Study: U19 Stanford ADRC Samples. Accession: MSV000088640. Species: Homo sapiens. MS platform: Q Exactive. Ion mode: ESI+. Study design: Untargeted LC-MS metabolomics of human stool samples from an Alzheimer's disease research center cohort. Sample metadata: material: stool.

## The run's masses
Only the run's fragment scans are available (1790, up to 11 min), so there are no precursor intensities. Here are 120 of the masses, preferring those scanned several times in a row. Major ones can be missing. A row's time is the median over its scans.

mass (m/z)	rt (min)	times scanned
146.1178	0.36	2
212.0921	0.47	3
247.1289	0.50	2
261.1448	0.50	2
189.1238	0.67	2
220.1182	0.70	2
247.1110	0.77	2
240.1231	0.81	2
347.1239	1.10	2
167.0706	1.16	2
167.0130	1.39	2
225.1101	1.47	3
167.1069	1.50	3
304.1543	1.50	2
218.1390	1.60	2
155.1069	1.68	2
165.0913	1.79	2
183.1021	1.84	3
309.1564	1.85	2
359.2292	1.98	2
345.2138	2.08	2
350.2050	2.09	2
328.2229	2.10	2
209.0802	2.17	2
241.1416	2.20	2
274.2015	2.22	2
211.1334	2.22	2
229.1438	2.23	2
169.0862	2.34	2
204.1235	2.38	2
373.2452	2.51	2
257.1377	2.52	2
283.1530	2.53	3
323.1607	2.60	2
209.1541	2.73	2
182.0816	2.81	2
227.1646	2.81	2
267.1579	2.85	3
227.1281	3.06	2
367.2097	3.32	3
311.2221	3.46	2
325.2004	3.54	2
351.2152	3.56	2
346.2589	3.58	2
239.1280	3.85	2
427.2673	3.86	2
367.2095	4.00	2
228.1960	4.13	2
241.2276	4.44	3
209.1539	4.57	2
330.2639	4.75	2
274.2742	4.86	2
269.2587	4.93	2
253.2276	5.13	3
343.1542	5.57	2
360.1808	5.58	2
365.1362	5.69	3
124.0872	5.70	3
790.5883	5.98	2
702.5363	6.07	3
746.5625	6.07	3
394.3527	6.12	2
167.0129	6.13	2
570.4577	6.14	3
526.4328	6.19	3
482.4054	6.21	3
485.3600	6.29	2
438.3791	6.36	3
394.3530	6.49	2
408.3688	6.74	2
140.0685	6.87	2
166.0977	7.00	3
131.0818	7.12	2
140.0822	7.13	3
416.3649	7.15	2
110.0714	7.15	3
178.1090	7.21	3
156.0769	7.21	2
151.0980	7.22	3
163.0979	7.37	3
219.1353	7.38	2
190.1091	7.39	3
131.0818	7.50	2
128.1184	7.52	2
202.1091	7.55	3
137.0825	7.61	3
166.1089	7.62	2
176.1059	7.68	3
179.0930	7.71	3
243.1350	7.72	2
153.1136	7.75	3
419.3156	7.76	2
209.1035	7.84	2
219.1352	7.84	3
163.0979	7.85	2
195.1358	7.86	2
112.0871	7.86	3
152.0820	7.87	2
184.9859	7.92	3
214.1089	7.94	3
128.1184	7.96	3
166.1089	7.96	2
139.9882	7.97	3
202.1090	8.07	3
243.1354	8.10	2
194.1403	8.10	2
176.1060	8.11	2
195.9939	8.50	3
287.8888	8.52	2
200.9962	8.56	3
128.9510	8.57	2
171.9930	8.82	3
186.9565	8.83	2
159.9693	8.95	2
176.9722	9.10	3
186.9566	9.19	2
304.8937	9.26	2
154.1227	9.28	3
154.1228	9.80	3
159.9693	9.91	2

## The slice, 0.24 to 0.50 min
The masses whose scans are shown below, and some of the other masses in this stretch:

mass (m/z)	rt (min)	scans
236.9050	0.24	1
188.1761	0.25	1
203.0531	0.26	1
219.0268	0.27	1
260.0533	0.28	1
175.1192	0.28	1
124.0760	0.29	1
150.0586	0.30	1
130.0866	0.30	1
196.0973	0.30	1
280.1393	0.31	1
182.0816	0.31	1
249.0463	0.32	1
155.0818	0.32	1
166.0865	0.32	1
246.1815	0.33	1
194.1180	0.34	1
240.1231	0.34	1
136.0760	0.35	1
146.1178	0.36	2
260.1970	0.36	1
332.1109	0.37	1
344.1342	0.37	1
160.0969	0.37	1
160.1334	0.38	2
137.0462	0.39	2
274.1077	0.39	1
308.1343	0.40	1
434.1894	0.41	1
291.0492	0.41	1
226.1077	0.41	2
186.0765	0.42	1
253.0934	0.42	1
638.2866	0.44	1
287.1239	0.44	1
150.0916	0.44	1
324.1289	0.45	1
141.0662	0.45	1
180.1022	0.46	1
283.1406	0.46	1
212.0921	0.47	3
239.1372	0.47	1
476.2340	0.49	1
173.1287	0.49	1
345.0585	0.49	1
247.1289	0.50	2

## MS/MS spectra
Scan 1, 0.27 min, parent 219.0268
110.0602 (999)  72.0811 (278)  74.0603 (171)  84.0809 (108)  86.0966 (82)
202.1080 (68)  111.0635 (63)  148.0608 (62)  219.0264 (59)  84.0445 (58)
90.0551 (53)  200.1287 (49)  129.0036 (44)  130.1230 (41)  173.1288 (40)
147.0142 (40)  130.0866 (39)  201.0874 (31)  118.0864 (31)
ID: Fragments with one fitting formula: 90.0551 C3H8NO2+, 84.0445 C4H6NO+, 74.0603 C3H8NO+. No formula scored well. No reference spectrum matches.

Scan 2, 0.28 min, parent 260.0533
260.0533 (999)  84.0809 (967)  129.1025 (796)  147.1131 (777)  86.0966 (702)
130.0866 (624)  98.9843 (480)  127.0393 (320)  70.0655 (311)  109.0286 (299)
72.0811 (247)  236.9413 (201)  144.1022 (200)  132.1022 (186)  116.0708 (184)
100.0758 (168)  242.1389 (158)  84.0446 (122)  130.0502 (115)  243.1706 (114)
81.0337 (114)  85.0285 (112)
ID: Ion formula probably C6H15NO8P+. A better scan would help confirm this.
Peaks:
- 260.0533 precursor
- 130.0866 C6H12NO2+ (H3O6P lost)
- 130.0502 C5H8NO3+
- 127.0393 C6H7O3+
- 116.0708 C5H10NO2+ (CH5O6P lost)
- 109.0286 C6H5O2+
- 100.0758 C5H10NO+ (CH5O7P lost)
- 98.9843 H4O4P+ (C6H11NO4 lost)
- 86.0966 C5H12N+ (CH3O8P lost)
- 85.0285 C4H5O2+
- 84.0809 C5H10N+ (CH5O8P lost)
- 84.0446 C4H6NO+
- 81.0337 C5H5O+
- 72.0811 C4H10N+ (C2H5O8P lost)
- 70.0655 C4H8N+ (C2H7O8P lost)

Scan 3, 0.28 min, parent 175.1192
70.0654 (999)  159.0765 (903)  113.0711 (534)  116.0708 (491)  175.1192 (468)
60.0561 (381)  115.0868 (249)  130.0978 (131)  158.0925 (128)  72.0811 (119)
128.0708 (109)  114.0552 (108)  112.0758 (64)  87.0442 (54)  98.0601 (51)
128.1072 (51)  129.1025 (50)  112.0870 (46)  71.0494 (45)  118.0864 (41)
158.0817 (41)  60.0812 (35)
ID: Ion formula C6H15N4O2+; adduct and structure open. Likely class: Carboxylic acids and derivatives.
Peaks:
- 175.1192 precursor
- 158.0925 C6H12N3O2+ (NH3 lost)
- 130.0978 C5H12N3O+ (CH3NO lost)
- 118.0864 C5H12NO2+ (CH3N3 lost)
- 116.0708 C5H10NO2+ (CH5N3 lost)
- 115.0868 C5H11N2O+ (CH4N2O lost)
- 114.0552 C5H8NO2+ (CH7N3 lost)
- 113.0711 C5H9N2O+ (CH6N2O lost)
- 112.0870 C5H10N3+ (CH5NO2 lost)
- 98.0601 C5H8NO+ (CH7N3O lost)
- 87.0442 C4H7O2+ (C2H8N4 lost)
- 72.0811 C4H10N+ (C2H5N3O2 lost)
- 71.0494 C4H7O+ (C2H8N4O lost)
- 70.0654 C4H8N+ (C2H7N3O2 lost)

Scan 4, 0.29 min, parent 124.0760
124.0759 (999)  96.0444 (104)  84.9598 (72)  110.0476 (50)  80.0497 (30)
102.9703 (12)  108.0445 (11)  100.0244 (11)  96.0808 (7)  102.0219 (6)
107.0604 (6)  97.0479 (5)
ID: Ion C7H10NO+, likely [M+H]+ of C7H9NO; structure open.
Peaks:
- 124.0759 precursor
- 108.0445 C6H6NO+ (CH4 lost)
- 96.0808 C6H10N+ (CO lost)
- 96.0444 C5H6NO+ (C2H4 lost)
- 80.0497 C5H6N+ (C2H4O lost)

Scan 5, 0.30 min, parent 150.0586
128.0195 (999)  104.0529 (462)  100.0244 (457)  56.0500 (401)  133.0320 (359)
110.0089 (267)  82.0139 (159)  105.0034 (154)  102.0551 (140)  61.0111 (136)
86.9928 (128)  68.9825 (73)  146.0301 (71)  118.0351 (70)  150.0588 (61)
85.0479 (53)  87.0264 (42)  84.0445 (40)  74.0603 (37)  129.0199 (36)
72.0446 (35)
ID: Ion formula C5H12NO2S+; adduct and structure open. Much of the strong signal is not assigned to this ion.

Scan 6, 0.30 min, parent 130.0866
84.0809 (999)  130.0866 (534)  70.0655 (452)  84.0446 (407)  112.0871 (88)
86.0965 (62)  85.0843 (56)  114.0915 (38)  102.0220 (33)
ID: Ion formula C6H12NO2+; adduct and structure open. Likely class: Carboxylic acids and derivatives.
Peaks:
- 130.0866 precursor
- 86.0965 C5H12N+ (CO2 lost)
- 84.0809 C5H10N+ (CH2O2 lost)
- 84.0446 C4H6NO+ (C2H6O lost)
- 70.0655 C4H8N+ (C2H4O2 lost)

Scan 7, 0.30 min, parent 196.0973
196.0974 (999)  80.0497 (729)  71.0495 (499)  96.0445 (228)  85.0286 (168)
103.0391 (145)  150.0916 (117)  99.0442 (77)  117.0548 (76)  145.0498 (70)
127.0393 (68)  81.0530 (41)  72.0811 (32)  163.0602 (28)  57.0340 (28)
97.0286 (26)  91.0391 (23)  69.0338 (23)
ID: Ion formula C10H14NO3+; adduct and structure open.
Peaks:
- 196.0974 precursor
- 150.0916 C9H12NO+ (CH2O2 lost)
- 127.0393 C6H7O3+ (C4H7N lost)
- 117.0548 C5H9O3+ (C5H5N lost)
- 103.0391 C4H7O3+ (C6H7N lost)
- 99.0442 C5H7O2+ (C5H7NO lost)
- 96.0445 C5H6NO+ (C5H8O2 lost)
- 85.0286 C4H5O2+ (C6H9NO lost)
- 80.0497 C5H6N+ (C5H8O3 lost)
- 72.0811 C4H10N+ (C6H4O3 lost)
- 71.0495 C4H7O+ (C6H7NO2 lost)

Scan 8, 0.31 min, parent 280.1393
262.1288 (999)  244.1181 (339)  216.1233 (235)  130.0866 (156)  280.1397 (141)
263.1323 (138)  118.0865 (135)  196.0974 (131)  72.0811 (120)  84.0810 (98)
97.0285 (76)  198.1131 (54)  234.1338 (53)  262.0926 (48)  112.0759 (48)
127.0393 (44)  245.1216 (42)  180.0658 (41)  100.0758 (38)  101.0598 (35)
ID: Ion C11H22NO7+, likely [M+H]+ of C11H21NO7; structure open. Likely class: Carboxylic acids and derivatives.
Possible structures for C11H21NO7 [M+H]+ (probability):
- 0.16 N-(1-Deoxy-1-fructosyl)valine, CC(C)C(NCC1(O)OC(CO)C(O)C1O)C(=O)O
- 0.08 CC(C)C(NCC(=O)C(O)C(O)C(O)CO)C(=O)O
- 0.07 N-(1-deoxy-fructopyranos-1-yl)-valine betaine, CC(C)C(NCC1(O)OCC(O)C(O)C1O)C(=O)O
- 0.69 not listed
Peaks:
- 280.1397 precursor
- 262.1288 C11H20NO6+ (H2O lost)
- 244.1181 C11H18NO5+ (2 H2O lost)
- 234.1338 C10H20NO5+ (CH2O2 lost)
- 216.1233 C10H18NO4+ (CH2O2 + H2O lost)
- 198.1131 C10H16NO3+
- 196.0974 C10H14NO3+
- 180.0658 C9H10NO3+
- 130.0866 C6H12NO2+ (C5H10O5 lost)
- 127.0393 C6H7O3+
- 118.0865 C5H12NO2+ (C6H10O5 lost)
- 112.0759 C6H10NO+ (C5H12O6 lost)
- 97.0285 C5H5O2+
- 84.0810 C5H10N+ (C6H12O7 lost)
- 72.0811 C4H10N+

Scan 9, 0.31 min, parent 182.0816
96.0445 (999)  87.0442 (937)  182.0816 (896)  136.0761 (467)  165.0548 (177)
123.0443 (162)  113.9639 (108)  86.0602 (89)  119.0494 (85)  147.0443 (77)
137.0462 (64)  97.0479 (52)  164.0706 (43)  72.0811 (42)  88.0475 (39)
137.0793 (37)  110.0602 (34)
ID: Tentatively Tyrosine, NC(Cc1ccc(O)cc1)C(=O)O (C9H11NO3, [M+H]+).
Possible structures for C9H11NO3 [M+H]+ (probability):
- 0.67 Tyrosine, NC(Cc1ccc(O)cc1)C(=O)O
- 0.33 not listed
Peaks:
- 182.0816 precursor
- 165.0548 C9H9O3+ (NH3 lost)
- 164.0706 C9H10NO2+ (H2O lost)
- 147.0443 C9H7O2+ (H2O + NH3 lost)
- 136.0761 C8H10NO+ (CH2O2 lost)
- 123.0443 C7H7O2+ (C2H5NO lost)
- 119.0494 C8H7O+ (CH5NO2 lost)
- 96.0445 C5H6NO+ (C4H6O2 lost)
- 87.0442 C4H7O2+ (C5H5NO lost)
- 86.0602 C4H8NO+ (C5H4O2 lost)

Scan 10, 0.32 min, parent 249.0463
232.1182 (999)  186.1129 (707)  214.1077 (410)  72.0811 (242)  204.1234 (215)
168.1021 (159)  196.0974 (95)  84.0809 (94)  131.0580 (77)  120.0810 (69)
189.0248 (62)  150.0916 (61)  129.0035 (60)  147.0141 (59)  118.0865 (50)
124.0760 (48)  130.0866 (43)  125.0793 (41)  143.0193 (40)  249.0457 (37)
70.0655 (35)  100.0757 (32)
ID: No formula scored well. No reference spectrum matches.

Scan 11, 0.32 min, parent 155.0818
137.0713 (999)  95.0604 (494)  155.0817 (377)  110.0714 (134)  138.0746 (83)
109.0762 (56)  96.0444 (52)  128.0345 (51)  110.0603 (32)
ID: Ion C7H11N2O2+, likely [M+H]+ of C7H10N2O2; structure open.
Possible structures for C7H10N2O2 [M+H]+ (probability):
- 0.13 3-(1-methylimidazol-4-yl)propanoic acid, Cn1cnc(CCC(=O)O)c1
- 0.87 not listed
Peaks:
- 155.0817 precursor
- 137.0713 C7H9N2O+ (H2O lost)
- 109.0762 C6H9N2+ (CH2O2 lost)
- 96.0444 C5H6NO+ (C2H5NO lost)
- 95.0604 C5H7N2+ (C2H4O2 lost)

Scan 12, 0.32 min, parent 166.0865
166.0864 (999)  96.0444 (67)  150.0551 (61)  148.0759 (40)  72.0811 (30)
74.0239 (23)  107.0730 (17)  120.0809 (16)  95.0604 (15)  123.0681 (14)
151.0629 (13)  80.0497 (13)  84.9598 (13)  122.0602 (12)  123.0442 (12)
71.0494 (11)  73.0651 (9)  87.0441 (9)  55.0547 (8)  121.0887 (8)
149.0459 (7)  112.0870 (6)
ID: Ion C9H12NO2+, likely [M+H]+ of C9H11NO2; structure open.
Possible structures for C9H11NO2 [M+H]+ (probability):
- 0.22 4-(Dimethylamino)benzoic acid, CN(C)c1ccc(C(=O)O)cc1
- 0.78 not listed
Peaks:
- 166.0864 precursor
- 151.0629 C8H9NO2+•
- 150.0551 C8H8NO2+ (CH4 lost)
- 148.0759 C9H10NO+ (H2O lost)
- 123.0681 C7H9NO+•
- 123.0442 C7H7O2+ (C2H5N lost)
- 122.0602 C7H8NO+ (C2H4O lost)
- 121.0887 C8H11N+•
- 120.0809 C8H10N+ (CH2O2 lost)
- 107.0730 C7H9N+•
- 96.0444 C5H6NO+ (C4H6O lost)
- 87.0441 C4H7O2+ (C5H5N lost)
- 80.0497 C5H6N+ (C4H6O2 lost)
- 74.0239 C2H4NO2+ (C7H8 lost)
- 73.0651 C4H9O+ (C5H3NO lost)
- 71.0494 C4H7O+ (C5H5NO lost)
- 55.0547 C4H7+ (C5H5NO2 lost)

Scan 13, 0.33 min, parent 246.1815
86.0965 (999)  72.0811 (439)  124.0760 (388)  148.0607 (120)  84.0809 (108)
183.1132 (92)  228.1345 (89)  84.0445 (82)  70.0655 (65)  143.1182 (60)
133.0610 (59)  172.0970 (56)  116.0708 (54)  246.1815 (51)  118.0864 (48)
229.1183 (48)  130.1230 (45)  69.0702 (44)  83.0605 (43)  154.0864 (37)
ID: Ion C11H24N3O3+, likely [M+H]+ of C11H23N3O3; structure open. Likely class: Carboxylic acids and derivatives.
Peaks:
- 246.1815 precursor
- 183.1132 C9H15N2O2+
- 172.0970 C8H14NO3+ (C3H10N2 lost)
- 143.1182 C7H15N2O+ (C4H9NO2 lost)
- 133.0610 C4H9N2O3+ (C7H15N lost)
- 130.1230 C7H16NO+ (C4H8N2O2 lost)
- 124.0760 C7H10NO+
- 118.0864 C5H12NO2+ (C6H12N2O lost)
- 116.0708 C5H10NO2+ (C6H14N2O lost)
- 86.0965 C5H12N+ (C6H12N2O3 lost)
- 84.0809 C5H10N+ (C6H14N2O3 lost)
- 84.0445 C4H6NO+ (C7H18N2O2 lost)
- 83.0605 C4H7N2+ (C7H17NO3 lost)
- 72.0811 C4H10N+ (C7H14N2O3 lost)
- 70.0655 C4H8N+ (C7H16N2O3 lost)
- 69.0702 C5H9+ (C6H15N3O3 lost)

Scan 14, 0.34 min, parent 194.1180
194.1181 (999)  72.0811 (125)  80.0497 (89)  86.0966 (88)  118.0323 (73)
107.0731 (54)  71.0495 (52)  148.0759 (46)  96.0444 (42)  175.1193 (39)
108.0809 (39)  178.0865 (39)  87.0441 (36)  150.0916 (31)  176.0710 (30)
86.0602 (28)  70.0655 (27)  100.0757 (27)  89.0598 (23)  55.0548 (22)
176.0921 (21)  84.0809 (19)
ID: Ion formula probably C11H16NO2+.
Peaks:
- 194.1181 precursor
- 178.0865 C10H12NO2+ (CH4 lost)
- 150.0916 C9H12NO+ (C2H4O lost)
- 148.0759 C9H10NO+ (C2H6O lost)
- 108.0809 C7H10N+ (C4H6O2 lost)
- 107.0731 C7H9N+•
- 100.0757 C5H10NO+ (C6H6O lost)
- 96.0444 C5H6NO+ (C6H10O lost)
- 87.0441 C4H7O2+ (C7H9N lost)
- 86.0966 C5H12N+ (C6H4O2 lost)
- 86.0602 C4H8NO+ (C7H8O lost)
- 84.0809 C5H10N+ (C6H6O2 lost)
- 80.0497 C5H6N+ (C6H10O2 lost)
- 72.0811 C4H10N+ (C7H6O2 lost)
- 71.0495 C4H7O+ (C7H9NO lost)
- 70.0655 C4H8N+ (C7H8O2 lost)
- 55.0548 C4H7+ (C7H9NO2 lost)

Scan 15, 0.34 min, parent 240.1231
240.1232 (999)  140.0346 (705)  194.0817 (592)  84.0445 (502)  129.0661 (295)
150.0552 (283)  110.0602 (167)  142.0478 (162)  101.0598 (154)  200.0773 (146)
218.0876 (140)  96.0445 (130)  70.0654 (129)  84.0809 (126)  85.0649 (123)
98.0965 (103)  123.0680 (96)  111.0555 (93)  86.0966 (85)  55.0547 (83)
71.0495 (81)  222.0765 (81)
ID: Ion C12H18NO4+, likely [M+H]+ of C12H17NO4; structure open.
Peaks:
- 240.1232 precursor
- 194.0817 C10H12NO3+ (C2H6O lost)
- 150.0552 C8H8NO2+ (C4H10O2 lost)
- 140.0346 C6H6NO3+ (C6H12O lost)
- 123.0680 C7H9NO+•
- 110.0602 C6H8NO+ (C6H10O3 lost)
- 101.0598 C5H9O2+ (C7H9NO2 lost)
- 98.0965 C6H12N+ (C6H6O4 lost)
- 96.0445 C5H6NO+ (C7H12O3 lost)
- 86.0966 C5H12N+ (C7H6O4 lost)
- 85.0649 C5H9O+ (C7H9NO3 lost)
- 84.0809 C5H10N+ (C7H8O4 lost)
- 84.0445 C4H6NO+ (C8H12O3 lost)
- 71.0495 C4H7O+ (C8H11NO3 lost)
- 70.0654 C4H8N+ (C8H10O4 lost)
- 55.0547 C4H7+ (C8H11NO4 lost)

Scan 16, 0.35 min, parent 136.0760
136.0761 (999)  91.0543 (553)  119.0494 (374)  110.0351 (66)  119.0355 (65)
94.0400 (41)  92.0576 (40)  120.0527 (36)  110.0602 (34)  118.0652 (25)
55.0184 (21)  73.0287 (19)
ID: Ion formula C8H10NO+; adduct and structure open. May be an in-source fragment.
Peaks:
- 136.0761 precursor
- 119.0494 C8H7O+ (NH3 lost)
- 118.0652 C8H8N+ (H2O lost)
- 110.0602 C6H8NO+ (C2H2 lost)
- 91.0543 C7H7+ (CH3NO lost)

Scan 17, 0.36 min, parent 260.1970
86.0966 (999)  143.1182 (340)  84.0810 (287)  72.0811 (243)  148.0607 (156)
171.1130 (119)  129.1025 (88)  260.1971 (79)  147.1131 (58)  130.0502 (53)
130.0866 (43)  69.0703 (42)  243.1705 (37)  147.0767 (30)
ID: Ion C12H26N3O3+, likely [M+H]+ of C12H25N3O3; structure open. Likely class: Carboxylic acids and derivatives.
Possible structures for C12H25N3O3 [M+H]+ (probability):
- 0.17 isoleucyl-lysine, CCC(C)C(N)C(=O)NC(CCCCN)C(=O)O
- 0.10 leucyllysine, CC(C)CC(N)C(=O)NC(CCCCN)C(=O)O
- 0.04 H-Lys-Leu-OH, CC(C)CC(NC(=O)C(N)CCCCN)C(=O)O
- 0.04 Lysyl-Isoleucine, CCC(C)C(NC(=O)C(N)CCCCN)C(=O)O
- 0.65 not listed
Peaks:
- 260.1971 precursor
- 171.1130 C8H15N2O2+ (C4H11NO lost)
- 147.1131 C6H15N2O2+ (C6H11NO lost)
- 143.1182 C7H15N2O+ (C5H11NO2 lost)
- 130.0866 C6H12NO2+ (C6H14N2O lost)
- 130.0502 C5H8NO3+ (C7H18N2 lost)
- 129.1025 C6H13N2O+ (C6H13NO2 lost)
- 86.0966 C5H12N+ (C7H14N2O3 lost)
- 84.0810 C5H10N+ (C7H16N2O3 lost)
- 72.0811 C4H10N+ (C8H16N2O3 lost)
- 69.0703 C5H9+ (C7H17N3O3 lost)

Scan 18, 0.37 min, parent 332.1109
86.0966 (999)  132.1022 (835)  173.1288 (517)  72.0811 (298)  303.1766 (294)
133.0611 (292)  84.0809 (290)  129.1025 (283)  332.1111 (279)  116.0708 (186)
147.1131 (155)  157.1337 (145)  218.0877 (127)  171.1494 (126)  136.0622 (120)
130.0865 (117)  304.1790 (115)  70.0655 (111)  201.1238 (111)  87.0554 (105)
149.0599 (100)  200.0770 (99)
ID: Fragments with one fitting formula: 173.1288 C8H17N2O2+, 171.1494 C9H19N2O+, 157.1337 C8H17N2O+, 147.1131 C6H15N2O2+, 136.0622 C5H6N5+, 132.1022 C6H14NO2+, 130.0865 C6H12NO2+, 129.1025 C6H13N2O+, 116.0708 C5H10NO2+, 87.0554 C3H7N2O+, 86.0966 C5H12N+, 84.0809 C5H10N+, 72.0811 C4H10N+, 70.0655 C4H8N+. Possible markers: 86.0966 (leucine or isoleucine immonium), 84.0809 (lysine or pipecolate immonium). No formula scored well. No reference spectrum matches.

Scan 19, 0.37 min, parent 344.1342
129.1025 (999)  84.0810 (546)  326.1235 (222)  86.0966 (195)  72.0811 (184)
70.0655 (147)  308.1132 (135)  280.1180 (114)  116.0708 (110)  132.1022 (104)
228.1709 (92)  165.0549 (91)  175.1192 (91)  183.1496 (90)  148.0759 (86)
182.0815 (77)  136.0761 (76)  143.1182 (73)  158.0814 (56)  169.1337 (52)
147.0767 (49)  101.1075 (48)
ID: Ion formula C15H22NO8+; adduct and structure open. Likely class: Carboxylic acids and derivatives.
Peaks:
- 326.1235 C15H20NO7+ (H2O lost)
- 308.1132 C15H18NO6+ (2 H2O lost)
- 280.1180 C14H18NO5+ (CH2O2 + H2O lost)
- 182.0815 C9H12NO3+ (C6H10O5 lost)
- 165.0549 C9H9O3+ (C6H13NO5 lost)
- 158.0814 C7H12NO3+ (C8H10O5 lost)
- 148.0759 C9H10NO+ (C6H12O7 lost)
- 136.0761 C8H10NO+
- 132.1022 C6H14NO2+
- 116.0708 C5H10NO2+
- 86.0966 C5H12N+
- 84.0810 C5H10N+
- 72.0811 C4H10N+
- 70.0655 C4H8N+

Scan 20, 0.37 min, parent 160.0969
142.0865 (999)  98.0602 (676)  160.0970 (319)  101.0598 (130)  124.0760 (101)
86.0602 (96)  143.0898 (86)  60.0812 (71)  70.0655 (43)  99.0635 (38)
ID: Ion formula C7H14NO3+; adduct and structure open. Likely class: Pyrrolidines.
Peaks:
- 160.0970 precursor
- 142.0865 C7H12NO2+ (H2O lost)
- 124.0760 C7H10NO+ (2 H2O lost)
- 101.0598 C5H9O2+ (C2H5NO lost)
- 98.0602 C5H8NO+ (C2H6O2 lost)
- 86.0602 C4H8NO+ (C3H6O2 lost)
- 70.0655 C4H8N+ (C3H6O3 lost)
- 60.0812 C3H10N+ (C4H4O3 lost)

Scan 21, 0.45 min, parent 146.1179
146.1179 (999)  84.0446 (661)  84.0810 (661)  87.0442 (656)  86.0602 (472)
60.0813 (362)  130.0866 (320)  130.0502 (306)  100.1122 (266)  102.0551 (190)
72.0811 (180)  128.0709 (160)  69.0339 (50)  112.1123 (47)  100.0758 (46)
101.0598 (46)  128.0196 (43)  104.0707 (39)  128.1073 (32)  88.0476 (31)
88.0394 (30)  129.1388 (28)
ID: Ion formula C7H16NO2+; adduct and structure open.
Peaks:
- 146.1179 precursor
- 130.0866 C6H12NO2+ (CH4 lost)
- 128.1073 C7H14NO+ (H2O lost)
- 104.0707 C4H10NO2+ (C3H6 lost)
- 102.0551 C4H8NO2+ (C3H8 lost)
- 101.0598 C5H9O2+ (C2H7N lost)
- 100.1122 C6H14N+ (CH2O2 lost)
- 100.0758 C5H10NO+ (C2H6O lost)
- 88.0394 C3H6NO2+ (C4H10 lost)
- 87.0442 C4H7O2+ (C3H9N lost)
- 86.0602 C4H8NO+ (C3H8O lost)
- 84.0810 C5H10N+ (C2H6O2 lost)
- 84.0446 C4H6NO+
- 72.0811 C4H10N+ (C3H6O2 lost)
- 69.0339 C4H5O+
- 60.0813 C3H10N+ (C4H6O2 lost)

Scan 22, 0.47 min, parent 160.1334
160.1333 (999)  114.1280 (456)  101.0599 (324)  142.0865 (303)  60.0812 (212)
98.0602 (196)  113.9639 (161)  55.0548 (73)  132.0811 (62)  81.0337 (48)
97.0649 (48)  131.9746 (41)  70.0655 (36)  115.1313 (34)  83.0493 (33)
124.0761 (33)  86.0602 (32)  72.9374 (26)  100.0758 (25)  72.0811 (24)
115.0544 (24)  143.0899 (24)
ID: Ion formula C8H18NO2+; adduct and structure open. Likely class: Carboxylic acids and derivatives.
Peaks:
- 160.1333 precursor
- 114.1280 C7H16N+ (CH2O2 lost)
- 101.0599 C5H9O2+ (C3H9N lost)
- 100.0758 C5H10NO+ (C3H8O lost)
- 98.0602 C5H8NO+
- 97.0649 C6H9O+
- 86.0602 C4H8NO+ (C4H10O lost)
- 83.0493 C5H7O+
- 81.0337 C5H5O+
- 72.0811 C4H10N+ (C4H8O2 lost)
- 70.0655 C4H8N+ (C4H10O2 lost)
- 60.0812 C3H10N+ (C5H8O2 lost)
- 55.0548 C4H7+ (C4H11NO2 lost)

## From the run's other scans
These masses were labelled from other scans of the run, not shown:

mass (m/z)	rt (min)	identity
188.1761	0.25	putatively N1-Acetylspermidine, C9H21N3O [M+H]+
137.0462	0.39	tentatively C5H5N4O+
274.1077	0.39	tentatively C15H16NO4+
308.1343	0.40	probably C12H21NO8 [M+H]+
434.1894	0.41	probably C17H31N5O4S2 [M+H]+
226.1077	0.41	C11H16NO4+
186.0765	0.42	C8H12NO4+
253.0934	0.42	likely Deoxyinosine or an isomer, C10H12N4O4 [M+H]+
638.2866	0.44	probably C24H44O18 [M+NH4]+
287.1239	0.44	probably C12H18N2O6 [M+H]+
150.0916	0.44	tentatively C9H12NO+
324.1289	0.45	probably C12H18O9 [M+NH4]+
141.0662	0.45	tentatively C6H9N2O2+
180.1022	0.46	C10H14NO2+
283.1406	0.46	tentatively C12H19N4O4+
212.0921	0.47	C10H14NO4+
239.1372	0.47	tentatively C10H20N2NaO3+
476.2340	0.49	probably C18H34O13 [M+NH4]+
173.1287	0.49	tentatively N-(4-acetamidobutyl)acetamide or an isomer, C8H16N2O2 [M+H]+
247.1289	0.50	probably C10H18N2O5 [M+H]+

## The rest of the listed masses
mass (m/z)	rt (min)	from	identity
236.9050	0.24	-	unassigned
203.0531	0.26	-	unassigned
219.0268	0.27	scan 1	unassigned
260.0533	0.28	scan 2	tentatively C6H15NO8P+
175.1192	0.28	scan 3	C6H15N4O2+
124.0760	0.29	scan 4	probably C7H9NO [M+H]+
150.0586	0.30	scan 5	probably C5H12NO2S+ (the spectrum may be mixed)
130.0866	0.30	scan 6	C6H12NO2+
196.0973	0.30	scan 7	C10H14NO3+
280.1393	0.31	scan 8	probably C11H21NO7 [M+H]+
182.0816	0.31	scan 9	tentatively Tyrosine, C9H11NO3 [M+H]+
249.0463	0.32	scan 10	unassigned
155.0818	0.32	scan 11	probably C7H10N2O2 [M+H]+
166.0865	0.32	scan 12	probably C9H11NO2 [M+H]+
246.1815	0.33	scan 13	probably C11H23N3O3 [M+H]+
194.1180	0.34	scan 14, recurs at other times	tentatively C11H16NO2+ (perhaps background, or a peak's tail)
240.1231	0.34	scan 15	probably C12H17NO4 [M+H]+
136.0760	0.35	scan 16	C8H10NO+
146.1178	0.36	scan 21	C7H16NO2+
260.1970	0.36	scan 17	probably C12H25N3O3 [M+H]+
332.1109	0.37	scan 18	unassigned
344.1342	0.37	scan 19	C15H22NO8+
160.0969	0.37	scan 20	C7H14NO3+
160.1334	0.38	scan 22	C8H18NO2+
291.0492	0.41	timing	probably [M+K]+ of the molecule that gives 253.0934 (likely Deoxyinosine or an isomer)
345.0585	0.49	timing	probably [M+K]+ of the molecule that gives 324.1289 (C12H18O9)

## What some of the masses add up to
- At 0.42 min, 2 masses probably come from one molecule, likely Deoxyinosine or an isomer (C10H12N4O4): 253.0934 [M+H]+ and 291.0492 [M+K]+.
- At 0.45 min, 2 masses probably come from one molecule, C12H18O9: 324.1289 [M+NH4]+ and 345.0585 [M+K]+.